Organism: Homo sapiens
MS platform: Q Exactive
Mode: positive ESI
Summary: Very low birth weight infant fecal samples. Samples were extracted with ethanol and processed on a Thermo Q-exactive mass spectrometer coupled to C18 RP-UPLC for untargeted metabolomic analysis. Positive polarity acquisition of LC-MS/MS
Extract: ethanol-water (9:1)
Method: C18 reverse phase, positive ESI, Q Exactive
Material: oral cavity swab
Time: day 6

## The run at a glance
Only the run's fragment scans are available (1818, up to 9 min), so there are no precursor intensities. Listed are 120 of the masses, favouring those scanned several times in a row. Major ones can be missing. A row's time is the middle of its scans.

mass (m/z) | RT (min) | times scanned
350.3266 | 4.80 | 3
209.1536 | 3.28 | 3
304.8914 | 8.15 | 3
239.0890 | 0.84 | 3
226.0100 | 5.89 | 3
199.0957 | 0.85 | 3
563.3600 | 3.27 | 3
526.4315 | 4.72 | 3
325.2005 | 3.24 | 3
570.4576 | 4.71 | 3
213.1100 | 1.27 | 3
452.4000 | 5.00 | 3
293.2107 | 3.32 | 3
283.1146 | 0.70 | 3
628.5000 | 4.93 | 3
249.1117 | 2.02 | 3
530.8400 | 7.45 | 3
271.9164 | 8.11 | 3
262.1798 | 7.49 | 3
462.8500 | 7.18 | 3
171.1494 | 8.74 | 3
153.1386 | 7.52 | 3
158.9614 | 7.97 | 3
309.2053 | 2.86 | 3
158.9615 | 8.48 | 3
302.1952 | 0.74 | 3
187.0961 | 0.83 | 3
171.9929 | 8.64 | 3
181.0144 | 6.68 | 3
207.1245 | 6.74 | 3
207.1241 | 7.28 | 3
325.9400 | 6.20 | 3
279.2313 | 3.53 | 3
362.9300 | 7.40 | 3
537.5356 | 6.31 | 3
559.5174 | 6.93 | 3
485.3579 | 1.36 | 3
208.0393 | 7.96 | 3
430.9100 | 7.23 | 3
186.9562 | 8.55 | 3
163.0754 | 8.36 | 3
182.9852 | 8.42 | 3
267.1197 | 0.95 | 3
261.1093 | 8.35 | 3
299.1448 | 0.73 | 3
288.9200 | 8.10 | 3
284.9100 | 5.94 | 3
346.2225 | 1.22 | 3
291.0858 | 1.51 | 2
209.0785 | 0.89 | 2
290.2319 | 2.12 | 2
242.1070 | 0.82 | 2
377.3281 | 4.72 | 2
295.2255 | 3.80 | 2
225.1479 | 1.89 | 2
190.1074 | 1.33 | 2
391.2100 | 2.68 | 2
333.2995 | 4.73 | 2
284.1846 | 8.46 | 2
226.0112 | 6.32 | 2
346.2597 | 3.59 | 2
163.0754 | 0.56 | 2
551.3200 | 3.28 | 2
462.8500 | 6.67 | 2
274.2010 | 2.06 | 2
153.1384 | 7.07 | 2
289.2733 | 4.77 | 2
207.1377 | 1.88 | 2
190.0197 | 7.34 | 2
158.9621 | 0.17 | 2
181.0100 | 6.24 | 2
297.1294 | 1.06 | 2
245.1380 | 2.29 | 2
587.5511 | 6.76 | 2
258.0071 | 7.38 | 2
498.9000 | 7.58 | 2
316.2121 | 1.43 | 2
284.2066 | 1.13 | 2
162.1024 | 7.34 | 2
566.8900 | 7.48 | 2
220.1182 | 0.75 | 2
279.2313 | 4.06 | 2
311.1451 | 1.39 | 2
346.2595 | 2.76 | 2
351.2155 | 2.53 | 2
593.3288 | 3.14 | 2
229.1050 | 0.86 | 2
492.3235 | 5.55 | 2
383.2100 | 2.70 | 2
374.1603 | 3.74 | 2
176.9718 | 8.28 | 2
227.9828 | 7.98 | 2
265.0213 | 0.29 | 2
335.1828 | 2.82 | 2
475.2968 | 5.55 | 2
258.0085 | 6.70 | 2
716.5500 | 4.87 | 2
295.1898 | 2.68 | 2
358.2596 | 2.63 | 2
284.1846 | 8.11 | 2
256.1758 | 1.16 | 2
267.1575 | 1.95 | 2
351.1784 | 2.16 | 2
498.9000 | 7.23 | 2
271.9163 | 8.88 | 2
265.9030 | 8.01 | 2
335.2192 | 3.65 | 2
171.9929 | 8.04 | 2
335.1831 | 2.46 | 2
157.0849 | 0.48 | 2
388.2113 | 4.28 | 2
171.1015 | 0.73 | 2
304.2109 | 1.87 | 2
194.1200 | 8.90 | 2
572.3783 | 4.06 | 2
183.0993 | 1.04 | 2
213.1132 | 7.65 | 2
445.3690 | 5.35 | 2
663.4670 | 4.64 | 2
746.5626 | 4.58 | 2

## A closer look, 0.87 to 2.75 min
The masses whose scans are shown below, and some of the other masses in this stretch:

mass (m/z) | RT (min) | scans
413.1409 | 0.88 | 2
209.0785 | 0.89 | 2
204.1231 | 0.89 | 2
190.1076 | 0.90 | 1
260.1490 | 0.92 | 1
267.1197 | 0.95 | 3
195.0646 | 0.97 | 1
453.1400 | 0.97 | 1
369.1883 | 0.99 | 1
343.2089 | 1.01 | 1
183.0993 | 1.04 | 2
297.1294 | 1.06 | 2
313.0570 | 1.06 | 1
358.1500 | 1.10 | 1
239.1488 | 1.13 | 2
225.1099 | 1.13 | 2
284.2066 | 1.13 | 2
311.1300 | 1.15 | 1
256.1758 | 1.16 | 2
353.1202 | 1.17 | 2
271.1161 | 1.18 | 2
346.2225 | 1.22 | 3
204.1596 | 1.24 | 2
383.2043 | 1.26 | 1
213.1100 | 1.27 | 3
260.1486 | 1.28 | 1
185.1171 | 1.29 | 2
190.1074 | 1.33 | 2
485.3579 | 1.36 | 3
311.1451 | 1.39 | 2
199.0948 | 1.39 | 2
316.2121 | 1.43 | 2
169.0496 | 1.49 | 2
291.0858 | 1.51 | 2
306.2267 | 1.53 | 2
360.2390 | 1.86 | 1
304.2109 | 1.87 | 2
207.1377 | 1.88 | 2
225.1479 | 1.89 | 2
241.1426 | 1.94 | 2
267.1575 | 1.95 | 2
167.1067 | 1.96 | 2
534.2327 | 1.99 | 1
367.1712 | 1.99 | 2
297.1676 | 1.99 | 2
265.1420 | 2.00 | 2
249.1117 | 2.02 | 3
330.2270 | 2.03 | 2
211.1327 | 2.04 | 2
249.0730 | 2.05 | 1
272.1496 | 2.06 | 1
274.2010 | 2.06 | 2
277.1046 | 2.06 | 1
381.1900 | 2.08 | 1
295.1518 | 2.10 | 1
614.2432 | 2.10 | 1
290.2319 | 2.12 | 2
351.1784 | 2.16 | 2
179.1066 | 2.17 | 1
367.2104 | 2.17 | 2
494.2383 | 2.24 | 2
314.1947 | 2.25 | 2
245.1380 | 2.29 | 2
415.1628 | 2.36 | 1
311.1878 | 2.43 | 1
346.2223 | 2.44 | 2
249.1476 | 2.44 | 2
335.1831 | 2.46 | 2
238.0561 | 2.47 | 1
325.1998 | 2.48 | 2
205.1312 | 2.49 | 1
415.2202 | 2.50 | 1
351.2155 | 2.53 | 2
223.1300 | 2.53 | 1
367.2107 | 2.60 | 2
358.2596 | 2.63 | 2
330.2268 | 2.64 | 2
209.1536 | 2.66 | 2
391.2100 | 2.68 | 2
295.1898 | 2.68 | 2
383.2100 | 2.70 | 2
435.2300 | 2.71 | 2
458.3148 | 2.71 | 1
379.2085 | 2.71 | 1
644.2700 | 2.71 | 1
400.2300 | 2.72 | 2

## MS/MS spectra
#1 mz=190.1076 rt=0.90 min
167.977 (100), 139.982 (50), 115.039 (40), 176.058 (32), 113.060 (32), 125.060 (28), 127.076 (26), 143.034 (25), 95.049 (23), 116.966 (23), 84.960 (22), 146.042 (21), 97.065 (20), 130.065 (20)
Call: C8H16NO4+; most likely C8H12O4 as [M+NH4]+. No structure assigned. Some main peaks are unassigned, so the spectrum may be mixed.

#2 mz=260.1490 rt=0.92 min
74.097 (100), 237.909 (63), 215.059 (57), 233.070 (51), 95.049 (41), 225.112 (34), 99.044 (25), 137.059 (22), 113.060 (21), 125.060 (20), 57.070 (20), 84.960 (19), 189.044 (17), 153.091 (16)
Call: The ion is C12H22NO5+. Confidence 0.95.
Annotated peaks: 57.070 C4H9+; 95.049 C6H7O+; 99.044 C5H7O2+; 113.060 C6H9O2+; 125.060 C7H9O2+; 137.059 C8H9O2+; 153.091 C9H13O2+; 225.112 C12H17O4+ (H2O + NH3 lost)

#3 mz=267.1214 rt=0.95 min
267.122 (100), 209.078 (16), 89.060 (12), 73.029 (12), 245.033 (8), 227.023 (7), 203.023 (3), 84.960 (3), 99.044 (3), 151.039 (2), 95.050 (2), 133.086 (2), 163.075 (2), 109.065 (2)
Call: C12H20NaO5+; most likely C12H20O5 as [M+Na]+. No structure assigned. Confidence 0.91.
Annotated peaks: 73.029 C3H5O2+; 89.060 C4H9O2+; 95.050 C6H7O+; 99.044 C5H7O2+; 109.065 C7H9O+; 133.086 C6H13O3+; 163.075 C10H11O2+; 209.078 C9H14NaO4+ (C3H6O lost); 267.122 C12H20NaO5+ precursor

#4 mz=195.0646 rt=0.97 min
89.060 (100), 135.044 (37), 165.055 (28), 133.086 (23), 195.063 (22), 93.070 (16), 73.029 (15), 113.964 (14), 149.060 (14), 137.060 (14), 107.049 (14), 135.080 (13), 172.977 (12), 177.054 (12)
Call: Elutes with scan 1, and together they fit one molecule, C8H12O4, as [M+NH4]+ there and [M+Na]+ here. From this scan alone: The ion is C10H11O4+. Confidence 0.98.
Annotated peaks: 73.029 C3H5O2+; 93.070 C7H9+; 107.049 C7H7O+ (C3H4O3 lost); 135.044 C8H7O2+ (C2H4O2 lost); 137.060 C8H9O2+ (C2H2O2 lost); 149.060 C9H9O2+ (CH2O2 lost); 165.055 C9H9O3+ (CH2O lost); 177.054 C10H9O3+ (H2O lost); 195.063 C10H11O4+ precursor

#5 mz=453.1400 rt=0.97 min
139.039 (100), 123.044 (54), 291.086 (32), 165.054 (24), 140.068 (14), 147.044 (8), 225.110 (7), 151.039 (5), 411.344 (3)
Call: C21H25O11+; most likely C21H24O11 as [M+H]+. No structure assigned. Confidence 0.97. Class: Flavonoids.
Annotated peaks: 123.044 C7H7O2+; 139.039 C7H7O3+; 147.044 C9H7O2+; 151.039 C8H7O3+; 165.054 C9H9O3+; 291.086 C15H15O6+
Possible structures for C21H24O11 [M+H]+ (probability): Catechin 7-O-glucopyranoside, OCC1OC(Oc2cc(O)c3c(c2)OC(c2ccc(O)c(O)c2)C(O)C3)C(O)C(O)C1O (50%); Catechin-5-O-glucoside, OCC1OC(Oc2cc(O)cc3c2CC(O)C(c2ccc(O)c(O)c2)O3)C(O)C(O)C1O (17%); Catechin 4'-O-glucopyranoside, OCC1OC(Oc2ccc(C3Oc4cc(O)cc(O)c4CC3O)cc2O)C(O)C(O)C1O (7%); Catechin 3'-glucoside, OCC1OC(Oc2cc(C3Oc4cc(O)cc(O)c4CC3O)ccc2O)C(O)C(O)C1O (5%); something else (21%)

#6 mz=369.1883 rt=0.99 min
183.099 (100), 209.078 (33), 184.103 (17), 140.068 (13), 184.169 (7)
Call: Not annotated.

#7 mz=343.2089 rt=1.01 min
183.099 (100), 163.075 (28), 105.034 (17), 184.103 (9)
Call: The ion is C16H32NaO6+. Confidence 0.97.
Annotated peaks: 105.034 C7H5O+; 163.075 C10H11O2+; 183.099 C8H16NaO3+

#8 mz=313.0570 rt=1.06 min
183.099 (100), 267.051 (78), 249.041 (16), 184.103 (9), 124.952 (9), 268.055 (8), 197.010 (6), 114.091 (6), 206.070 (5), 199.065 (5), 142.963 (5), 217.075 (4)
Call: Losses from the precursor: CH2O2 to 267.051, CH2O2 + H2O to 249.041.

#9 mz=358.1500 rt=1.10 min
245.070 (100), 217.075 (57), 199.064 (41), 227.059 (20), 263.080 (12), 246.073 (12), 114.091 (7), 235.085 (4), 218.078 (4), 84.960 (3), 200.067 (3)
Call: Unassigned.

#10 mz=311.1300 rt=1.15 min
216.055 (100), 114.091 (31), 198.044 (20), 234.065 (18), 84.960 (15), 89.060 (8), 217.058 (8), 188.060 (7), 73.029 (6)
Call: Small ions: 89.060 C4H9O2+, 73.029 C3H5O2+.

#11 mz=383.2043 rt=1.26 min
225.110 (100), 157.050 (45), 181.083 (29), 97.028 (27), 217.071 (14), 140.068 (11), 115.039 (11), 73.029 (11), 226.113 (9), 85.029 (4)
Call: Small ions: 115.039 C5H7O3+, 73.029 C3H5O2+.

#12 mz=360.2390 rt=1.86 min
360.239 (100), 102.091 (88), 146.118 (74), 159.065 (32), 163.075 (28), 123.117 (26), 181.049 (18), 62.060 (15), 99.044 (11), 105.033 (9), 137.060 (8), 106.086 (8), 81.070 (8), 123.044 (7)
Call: C18H34NO6+; most likely C18H33NO6 as [M+H]+. No structure assigned. A better scan would help confirm this. Confidence 0.86.
Annotated peaks: 62.060 C2H8NO+; 81.070 C6H9+; 99.044 C5H7O2+; 102.091 C5H12NO+; 105.033 C7H5O+; 106.086 C4H12NO2+; 123.044 C7H7O2+; 123.117 C9H15+; 137.060 C8H9O2+; 146.118 C7H16NO2+; 159.065 C7H11O4+; 163.075 C10H11O2+; 181.049 C9H9O4+; 360.239 C18H34NO6+ precursor

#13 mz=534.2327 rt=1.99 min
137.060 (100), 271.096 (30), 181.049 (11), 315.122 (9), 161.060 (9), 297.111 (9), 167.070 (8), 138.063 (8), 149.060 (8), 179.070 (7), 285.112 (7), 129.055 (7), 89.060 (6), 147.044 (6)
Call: C27H36NO10+; most likely C27H32O10 as [M+NH4]+. No structure assigned. Confidence 0.85.
Annotated peaks: 89.060 C4H9O2+; 129.055 C6H9O3+; 137.060 C8H9O2+; 147.044 C9H7O2+; 149.060 C9H9O2+; 161.060 C10H9O2+; 167.070 C9H11O3+; 179.070 C10H11O3+; 181.049 C9H9O4+; 271.096 C16H15O4+; 285.112 C17H17O4+; 297.111 C18H17O4+; 315.122 C18H19O5+
Possible structures for C27H32O10 [M+NH4]+ (probability): COc1cc(C(O)C(CO)Oc2ccc(C(O)C(CO)c3ccc(O)c(OC)c3)cc2OC)ccc1O (32%); COc1cc(C(O)C(CO)Oc2ccc(C(O)C(CO)Oc3ccccc3OC)cc2OC)ccc1O (6%); something else (62%)

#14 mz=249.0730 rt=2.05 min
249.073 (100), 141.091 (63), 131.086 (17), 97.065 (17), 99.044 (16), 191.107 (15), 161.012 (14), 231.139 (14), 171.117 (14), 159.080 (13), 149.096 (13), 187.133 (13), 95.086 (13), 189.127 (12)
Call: C11H14NaO5+; most likely C11H14O5 as [M+Na]+. No structure assigned. A better scan would help confirm this. Confidence 0.71.
Annotated peaks: 95.086 C7H11+; 97.065 C6H9O+; 99.044 C5H7O2+; 131.086 C10H11+; 141.091 C8H13O2+; 249.073 C11H14NaO5+ precursor

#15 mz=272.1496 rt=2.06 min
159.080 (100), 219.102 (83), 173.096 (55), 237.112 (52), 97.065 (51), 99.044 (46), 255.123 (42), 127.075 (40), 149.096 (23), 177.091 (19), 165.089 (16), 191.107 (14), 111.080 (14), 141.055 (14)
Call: C13H22NO5+; most likely C13H18O5 as [M+NH4]+. No structure assigned. Confidence 0.77.
Annotated peaks: 97.065 C6H9O+; 99.044 C5H7O2+; 111.080 C7H11O+; 127.075 C7H11O2+; 141.055 C7H9O3+; 149.096 C10H13O+; 159.080 C11H11O+; 173.096 C12H13O+; 177.091 C11H13O2+; 191.107 C12H15O2+; 219.102 C13H15O3+ (2 H2O + NH3 lost); 237.112 C13H17O4+ (H2O + NH3 lost); 255.123 C13H19O5+ (NH3 lost)

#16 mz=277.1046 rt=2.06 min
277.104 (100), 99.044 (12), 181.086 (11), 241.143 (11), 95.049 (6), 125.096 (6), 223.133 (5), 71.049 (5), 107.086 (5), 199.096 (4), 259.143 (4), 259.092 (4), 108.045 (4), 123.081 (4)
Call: Elutes with scan 15, and together they fit one molecule, C13H18O5, as [M+NH4]+ there and [M+Na]+ here. So this ion is probably C13H18NaO5+.
Annotated peaks: 71.049 C4H7O+; 95.049 C6H7O+; 99.044 C5H7O2+; 107.086 C8H11+; 123.081 C8H11O+; 125.096 C8H13O+; 181.086 C10H13O3+ (C3H5NaO2 lost); 259.092 C13H16NaO4+ (H2O lost); 277.104 C13H18NaO5+ precursor

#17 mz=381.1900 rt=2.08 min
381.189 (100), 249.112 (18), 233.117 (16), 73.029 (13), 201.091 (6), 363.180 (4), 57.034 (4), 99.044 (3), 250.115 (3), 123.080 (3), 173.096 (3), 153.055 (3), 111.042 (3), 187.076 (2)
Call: C18H30NaO7+; most likely C18H30O7 as [M+Na]+. No structure assigned. Confidence 0.79.
Annotated peaks: 57.034 C3H5O+; 73.029 C3H5O2+; 99.044 C5H7O2+; 111.042 C4H8NaO2+; 123.080 C8H11O+; 153.055 C8H9O3+; 173.096 C12H13O+; 187.076 C12H11O2+; 201.091 C13H13O2+; 363.180 C18H28NaO6+ (H2O lost); 381.189 C18H30NaO7+ precursor

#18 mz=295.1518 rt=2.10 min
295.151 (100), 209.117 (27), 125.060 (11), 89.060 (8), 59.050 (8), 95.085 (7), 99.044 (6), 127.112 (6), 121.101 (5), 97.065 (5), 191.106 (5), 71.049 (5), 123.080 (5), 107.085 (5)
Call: Ion formula probably C14H24NaO5+. Another ion of the same compound would help confirm this. Confidence 0.87.
Annotated peaks: 59.050 C3H7O+; 71.049 C4H7O+; 89.060 C4H9O2+; 95.085 C7H11+; 97.065 C6H9O+; 99.044 C5H7O2+; 107.085 C8H11+; 121.101 C9H13+; 123.080 C8H11O+; 125.060 C7H9O2+; 127.112 C8H15O+; 191.106 C12H15O2+; 209.117 C12H17O3+; 295.151 C14H24NaO5+ precursor

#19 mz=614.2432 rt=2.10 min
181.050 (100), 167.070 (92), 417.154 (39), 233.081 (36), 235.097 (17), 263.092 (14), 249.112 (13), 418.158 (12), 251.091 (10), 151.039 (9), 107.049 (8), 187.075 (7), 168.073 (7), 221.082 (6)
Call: Tentatively COc1cc(C(=O)C2COC(c3cc(OC)c(OC4OC(CO)C(O)C(O)C4O)c(OC)c3)C2CO)cc(OC)c1O or a related isomer (C28H36O14, [M+NH4]+). Confidence 0.51.
Annotated peaks: 107.049 C7H7O+; 151.039 C8H7O3+; 167.070 C9H11O3+; 181.050 C9H9O4+; 187.075 C12H11O2+; 221.082 C12H13O4+; 233.081 C13H13O4+; 235.097 C13H15O4+; 249.112 C14H17O4+; 251.091 C13H15O5+; 263.092 C14H15O5+; 417.154 C22H25O8+

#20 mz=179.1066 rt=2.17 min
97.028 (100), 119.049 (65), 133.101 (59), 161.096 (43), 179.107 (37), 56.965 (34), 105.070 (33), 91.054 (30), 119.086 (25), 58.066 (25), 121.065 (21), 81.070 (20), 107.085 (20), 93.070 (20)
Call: C11H15O2+; most likely C11H14O2 as [M+H]+. No structure assigned. Confidence 0.81.
Annotated peaks: 81.070 C6H9+ (C5H6O2 lost); 91.054 C7H7+ (C4H8O2 lost); 93.070 C7H9+ (C4H6O2 lost); 97.028 C5H5O2+ (C6H10 lost); 105.070 C8H9+ (C3H6O2 lost); 107.085 C8H11+ (C3H4O2 lost); 119.049 C8H7O+ (C3H8O lost); 119.086 C9H11+ (C2H4O2 lost); 121.065 C8H9O+ (C3H6O lost); 133.101 C10H13+ (CH2O2 lost); 161.096 C11H13O+ (H2O lost); 179.107 C11H15O2+ precursor

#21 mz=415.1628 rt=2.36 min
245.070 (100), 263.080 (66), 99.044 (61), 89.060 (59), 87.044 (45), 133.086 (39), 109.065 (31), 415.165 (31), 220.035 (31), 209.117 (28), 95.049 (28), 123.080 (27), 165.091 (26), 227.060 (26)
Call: Small ions: 89.060 C4H9O2+, 87.044 C4H7O2+. Often a marker: 89.060 (polyethylene glycol unit); isomers are possible.

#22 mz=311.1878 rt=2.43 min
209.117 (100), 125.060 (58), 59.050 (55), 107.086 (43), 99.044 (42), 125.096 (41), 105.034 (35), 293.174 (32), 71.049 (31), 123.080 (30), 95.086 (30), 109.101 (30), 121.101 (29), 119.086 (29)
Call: Ion formula probably C17H27O5+. Another ion of the same compound would help confirm this. Confidence 0.90.
Annotated peaks: 59.050 C3H7O+; 71.049 C4H7O+; 95.086 C7H11+; 99.044 C5H7O2+; 105.034 C7H5O+; 107.086 C8H11+; 109.101 C8H13+; 119.086 C9H11+; 121.101 C9H13+; 123.080 C8H11O+; 125.060 C7H9O2+; 125.096 C8H13O+; 209.117 C12H17O3+; 293.174 C17H25O4+ (H2O lost)

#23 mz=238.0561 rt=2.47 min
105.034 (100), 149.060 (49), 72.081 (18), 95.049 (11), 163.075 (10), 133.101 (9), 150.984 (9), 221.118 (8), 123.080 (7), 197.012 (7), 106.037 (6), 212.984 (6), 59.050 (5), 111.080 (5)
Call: Unknown.

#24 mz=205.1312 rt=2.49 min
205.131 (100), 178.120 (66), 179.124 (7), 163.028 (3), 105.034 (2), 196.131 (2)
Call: Ion formula probably C10H18N2NaO+. Confidence 0.84.
Annotated peaks: 178.120 C9H17NNaO+ (HCN lost); 205.131 C10H18N2NaO+ precursor

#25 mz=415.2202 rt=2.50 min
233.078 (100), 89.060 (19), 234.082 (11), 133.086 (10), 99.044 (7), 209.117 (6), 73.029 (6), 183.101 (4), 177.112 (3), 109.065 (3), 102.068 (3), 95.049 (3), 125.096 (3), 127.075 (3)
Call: Small ions: 89.060 C4H9O2+, 73.029 C3H5O2+. Often a marker: 89.060 (polyethylene glycol unit); isomers are possible.

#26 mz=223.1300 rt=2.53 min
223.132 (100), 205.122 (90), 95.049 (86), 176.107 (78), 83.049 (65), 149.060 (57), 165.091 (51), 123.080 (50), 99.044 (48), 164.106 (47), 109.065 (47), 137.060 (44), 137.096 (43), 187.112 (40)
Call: Not annotated.

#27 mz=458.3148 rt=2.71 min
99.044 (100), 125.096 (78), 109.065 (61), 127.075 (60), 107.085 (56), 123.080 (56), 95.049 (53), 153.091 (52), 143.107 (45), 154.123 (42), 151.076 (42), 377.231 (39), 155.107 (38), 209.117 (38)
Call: Small ions: 107.085 C8H11+.

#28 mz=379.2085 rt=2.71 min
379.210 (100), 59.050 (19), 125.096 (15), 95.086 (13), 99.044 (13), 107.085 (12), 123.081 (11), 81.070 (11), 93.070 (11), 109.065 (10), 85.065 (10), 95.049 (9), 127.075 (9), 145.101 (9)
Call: Ion formula probably C19H32NaO6+. Another ion of the same compound would help confirm this. Confidence 0.89.
Annotated peaks: 59.050 C3H7O+; 81.070 C6H9+; 85.065 C5H9O+; 93.070 C7H9+; 95.049 C6H7O+; 95.086 C7H11+; 99.044 C5H7O2+; 107.085 C8H11+; 109.065 C7H9O+; 123.081 C8H11O+; 125.096 C8H13O+; 127.075 C7H11O2+; 145.101 C11H13+; 379.210 C19H32NaO6+ precursor

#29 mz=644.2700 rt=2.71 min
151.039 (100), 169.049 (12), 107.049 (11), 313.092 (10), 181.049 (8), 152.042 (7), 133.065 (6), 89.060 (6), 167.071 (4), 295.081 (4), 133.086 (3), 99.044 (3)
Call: C33H42NO12+; most likely C33H38O12 as [M+NH4]+. No structure assigned. A better scan would help confirm this. Confidence 0.91.
Annotated peaks: 89.060 C4H9O2+; 107.049 C7H7O+; 133.065 C9H9O+; 151.039 C8H7O3+; 167.071 C9H11O3+; 169.049 C8H9O4+; 181.049 C9H9O4+; 313.092 C14H17O8+

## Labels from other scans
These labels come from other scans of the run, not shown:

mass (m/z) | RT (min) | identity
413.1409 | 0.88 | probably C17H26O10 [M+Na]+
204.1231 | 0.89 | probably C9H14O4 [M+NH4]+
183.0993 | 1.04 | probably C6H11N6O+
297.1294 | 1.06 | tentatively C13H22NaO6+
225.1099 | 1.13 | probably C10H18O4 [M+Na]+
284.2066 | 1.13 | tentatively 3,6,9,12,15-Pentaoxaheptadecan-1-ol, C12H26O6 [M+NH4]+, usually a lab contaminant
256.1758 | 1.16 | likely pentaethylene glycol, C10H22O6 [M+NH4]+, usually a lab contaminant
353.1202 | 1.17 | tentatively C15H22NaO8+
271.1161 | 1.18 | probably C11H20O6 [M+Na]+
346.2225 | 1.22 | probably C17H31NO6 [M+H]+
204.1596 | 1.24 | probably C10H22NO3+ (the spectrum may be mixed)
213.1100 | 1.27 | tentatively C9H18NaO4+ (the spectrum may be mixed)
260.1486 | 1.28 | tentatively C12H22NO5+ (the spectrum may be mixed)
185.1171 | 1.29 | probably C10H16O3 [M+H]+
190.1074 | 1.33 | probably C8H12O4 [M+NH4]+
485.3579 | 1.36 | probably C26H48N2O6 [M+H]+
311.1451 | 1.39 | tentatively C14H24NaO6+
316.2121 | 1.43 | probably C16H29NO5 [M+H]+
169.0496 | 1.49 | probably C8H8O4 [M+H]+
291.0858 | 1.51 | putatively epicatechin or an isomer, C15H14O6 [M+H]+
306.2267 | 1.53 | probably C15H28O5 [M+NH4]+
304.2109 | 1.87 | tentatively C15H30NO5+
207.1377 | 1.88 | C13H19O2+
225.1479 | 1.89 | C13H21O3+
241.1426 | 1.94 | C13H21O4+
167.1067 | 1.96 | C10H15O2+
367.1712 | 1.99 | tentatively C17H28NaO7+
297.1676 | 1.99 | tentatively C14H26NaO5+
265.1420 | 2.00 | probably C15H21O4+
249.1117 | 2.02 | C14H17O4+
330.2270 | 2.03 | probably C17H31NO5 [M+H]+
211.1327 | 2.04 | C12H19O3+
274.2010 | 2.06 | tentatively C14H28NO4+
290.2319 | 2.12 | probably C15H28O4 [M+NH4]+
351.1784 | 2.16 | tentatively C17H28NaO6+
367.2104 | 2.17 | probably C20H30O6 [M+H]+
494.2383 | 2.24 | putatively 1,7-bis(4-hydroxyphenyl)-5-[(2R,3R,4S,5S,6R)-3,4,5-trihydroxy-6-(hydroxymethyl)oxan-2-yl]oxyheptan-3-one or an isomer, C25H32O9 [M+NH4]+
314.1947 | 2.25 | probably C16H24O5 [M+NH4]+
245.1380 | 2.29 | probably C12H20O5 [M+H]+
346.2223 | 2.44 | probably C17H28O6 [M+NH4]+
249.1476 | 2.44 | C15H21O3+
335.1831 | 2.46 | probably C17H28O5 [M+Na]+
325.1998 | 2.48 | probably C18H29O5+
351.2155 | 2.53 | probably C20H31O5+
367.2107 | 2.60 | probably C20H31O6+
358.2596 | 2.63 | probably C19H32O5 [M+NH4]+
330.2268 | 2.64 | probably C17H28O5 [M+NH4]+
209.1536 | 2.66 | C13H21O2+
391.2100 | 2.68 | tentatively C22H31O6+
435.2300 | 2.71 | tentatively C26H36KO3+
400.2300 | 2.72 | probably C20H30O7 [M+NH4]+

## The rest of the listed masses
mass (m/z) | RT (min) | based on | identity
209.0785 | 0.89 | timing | probably [M+Na]+ of the molecule that gives 204.1231 (C9H14O4)
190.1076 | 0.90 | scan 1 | probably C8H12O4 [M+NH4]+ (the spectrum may be mixed)
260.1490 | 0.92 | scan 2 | C12H22NO5+
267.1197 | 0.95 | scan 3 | probably C12H20O5 [M+Na]+
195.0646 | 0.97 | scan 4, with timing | C10H11O4+, though it may just be [M+Na]+ of the molecule that gives 190.1076 (C8H12O4)
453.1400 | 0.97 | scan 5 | probably C21H24O11 [M+H]+
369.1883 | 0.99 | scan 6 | not assigned
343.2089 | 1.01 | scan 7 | C16H32NaO6+
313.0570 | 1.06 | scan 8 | not assigned
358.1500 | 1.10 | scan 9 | not assigned
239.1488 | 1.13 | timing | probably [M+H]+ of the molecule that gives 256.1758 (likely pentaethylene glycol), usually a lab contaminant
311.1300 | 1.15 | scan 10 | not assigned
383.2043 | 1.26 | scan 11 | not assigned
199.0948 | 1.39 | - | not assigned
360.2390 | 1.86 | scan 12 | probably C18H33NO6 [M+H]+
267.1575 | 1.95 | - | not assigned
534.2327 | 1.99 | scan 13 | probably C27H32O10 [M+NH4]+
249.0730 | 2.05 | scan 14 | probably C11H14O5 [M+Na]+
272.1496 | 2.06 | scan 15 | probably C13H18O5 [M+NH4]+
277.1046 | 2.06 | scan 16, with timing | probably [M+Na]+ of the molecule that gives 272.1496 (C13H18O5)
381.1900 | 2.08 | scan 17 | probably C18H30O7 [M+Na]+
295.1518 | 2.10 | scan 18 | tentatively C14H24NaO5+
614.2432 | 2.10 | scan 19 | tentatively COc1cc(C(=O)C2COC(c3cc(OC)c(OC4OC(CO)C(O)C(O)C4O)c(OC)c3)C2CO)cc(OC)c1O or an isomer, C28H36O14 [M+NH4]+
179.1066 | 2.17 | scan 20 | probably C11H14O2 [M+H]+
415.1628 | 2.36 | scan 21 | not assigned
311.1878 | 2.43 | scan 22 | tentatively C17H27O5+
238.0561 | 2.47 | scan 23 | not assigned
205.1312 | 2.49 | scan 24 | tentatively C10H18N2NaO+
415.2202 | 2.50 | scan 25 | not assigned
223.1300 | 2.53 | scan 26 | not assigned
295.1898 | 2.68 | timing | probably [M+H-H2O]+ of the molecule that gives 330.2268 (C17H28O5)
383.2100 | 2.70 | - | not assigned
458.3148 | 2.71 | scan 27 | not assigned
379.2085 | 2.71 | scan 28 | tentatively C19H32NaO6+
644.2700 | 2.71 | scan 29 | probably C33H38O12 [M+NH4]+

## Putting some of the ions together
- At 0.89 min, 2 masses probably come from one molecule, C9H14O4: 204.1231 [M+NH4]+ and 209.0785 [M+Na]+.
- At 1.16 min, 2 masses probably come from one molecule, likely pentaethylene glycol (C10H22O6), usually a lab contaminant: 256.1758 [M+NH4]+ and 239.1488 [M+H]+.
- At 2.06 min, 2 masses probably come from one molecule, C13H18O5: 272.1496 [M+NH4]+ and 277.1046 [M+Na]+.
- At 2.64 min, 2 masses probably come from one molecule, C17H28O5: 330.2268 [M+NH4]+ and 295.1898 [M+H-H2O]+.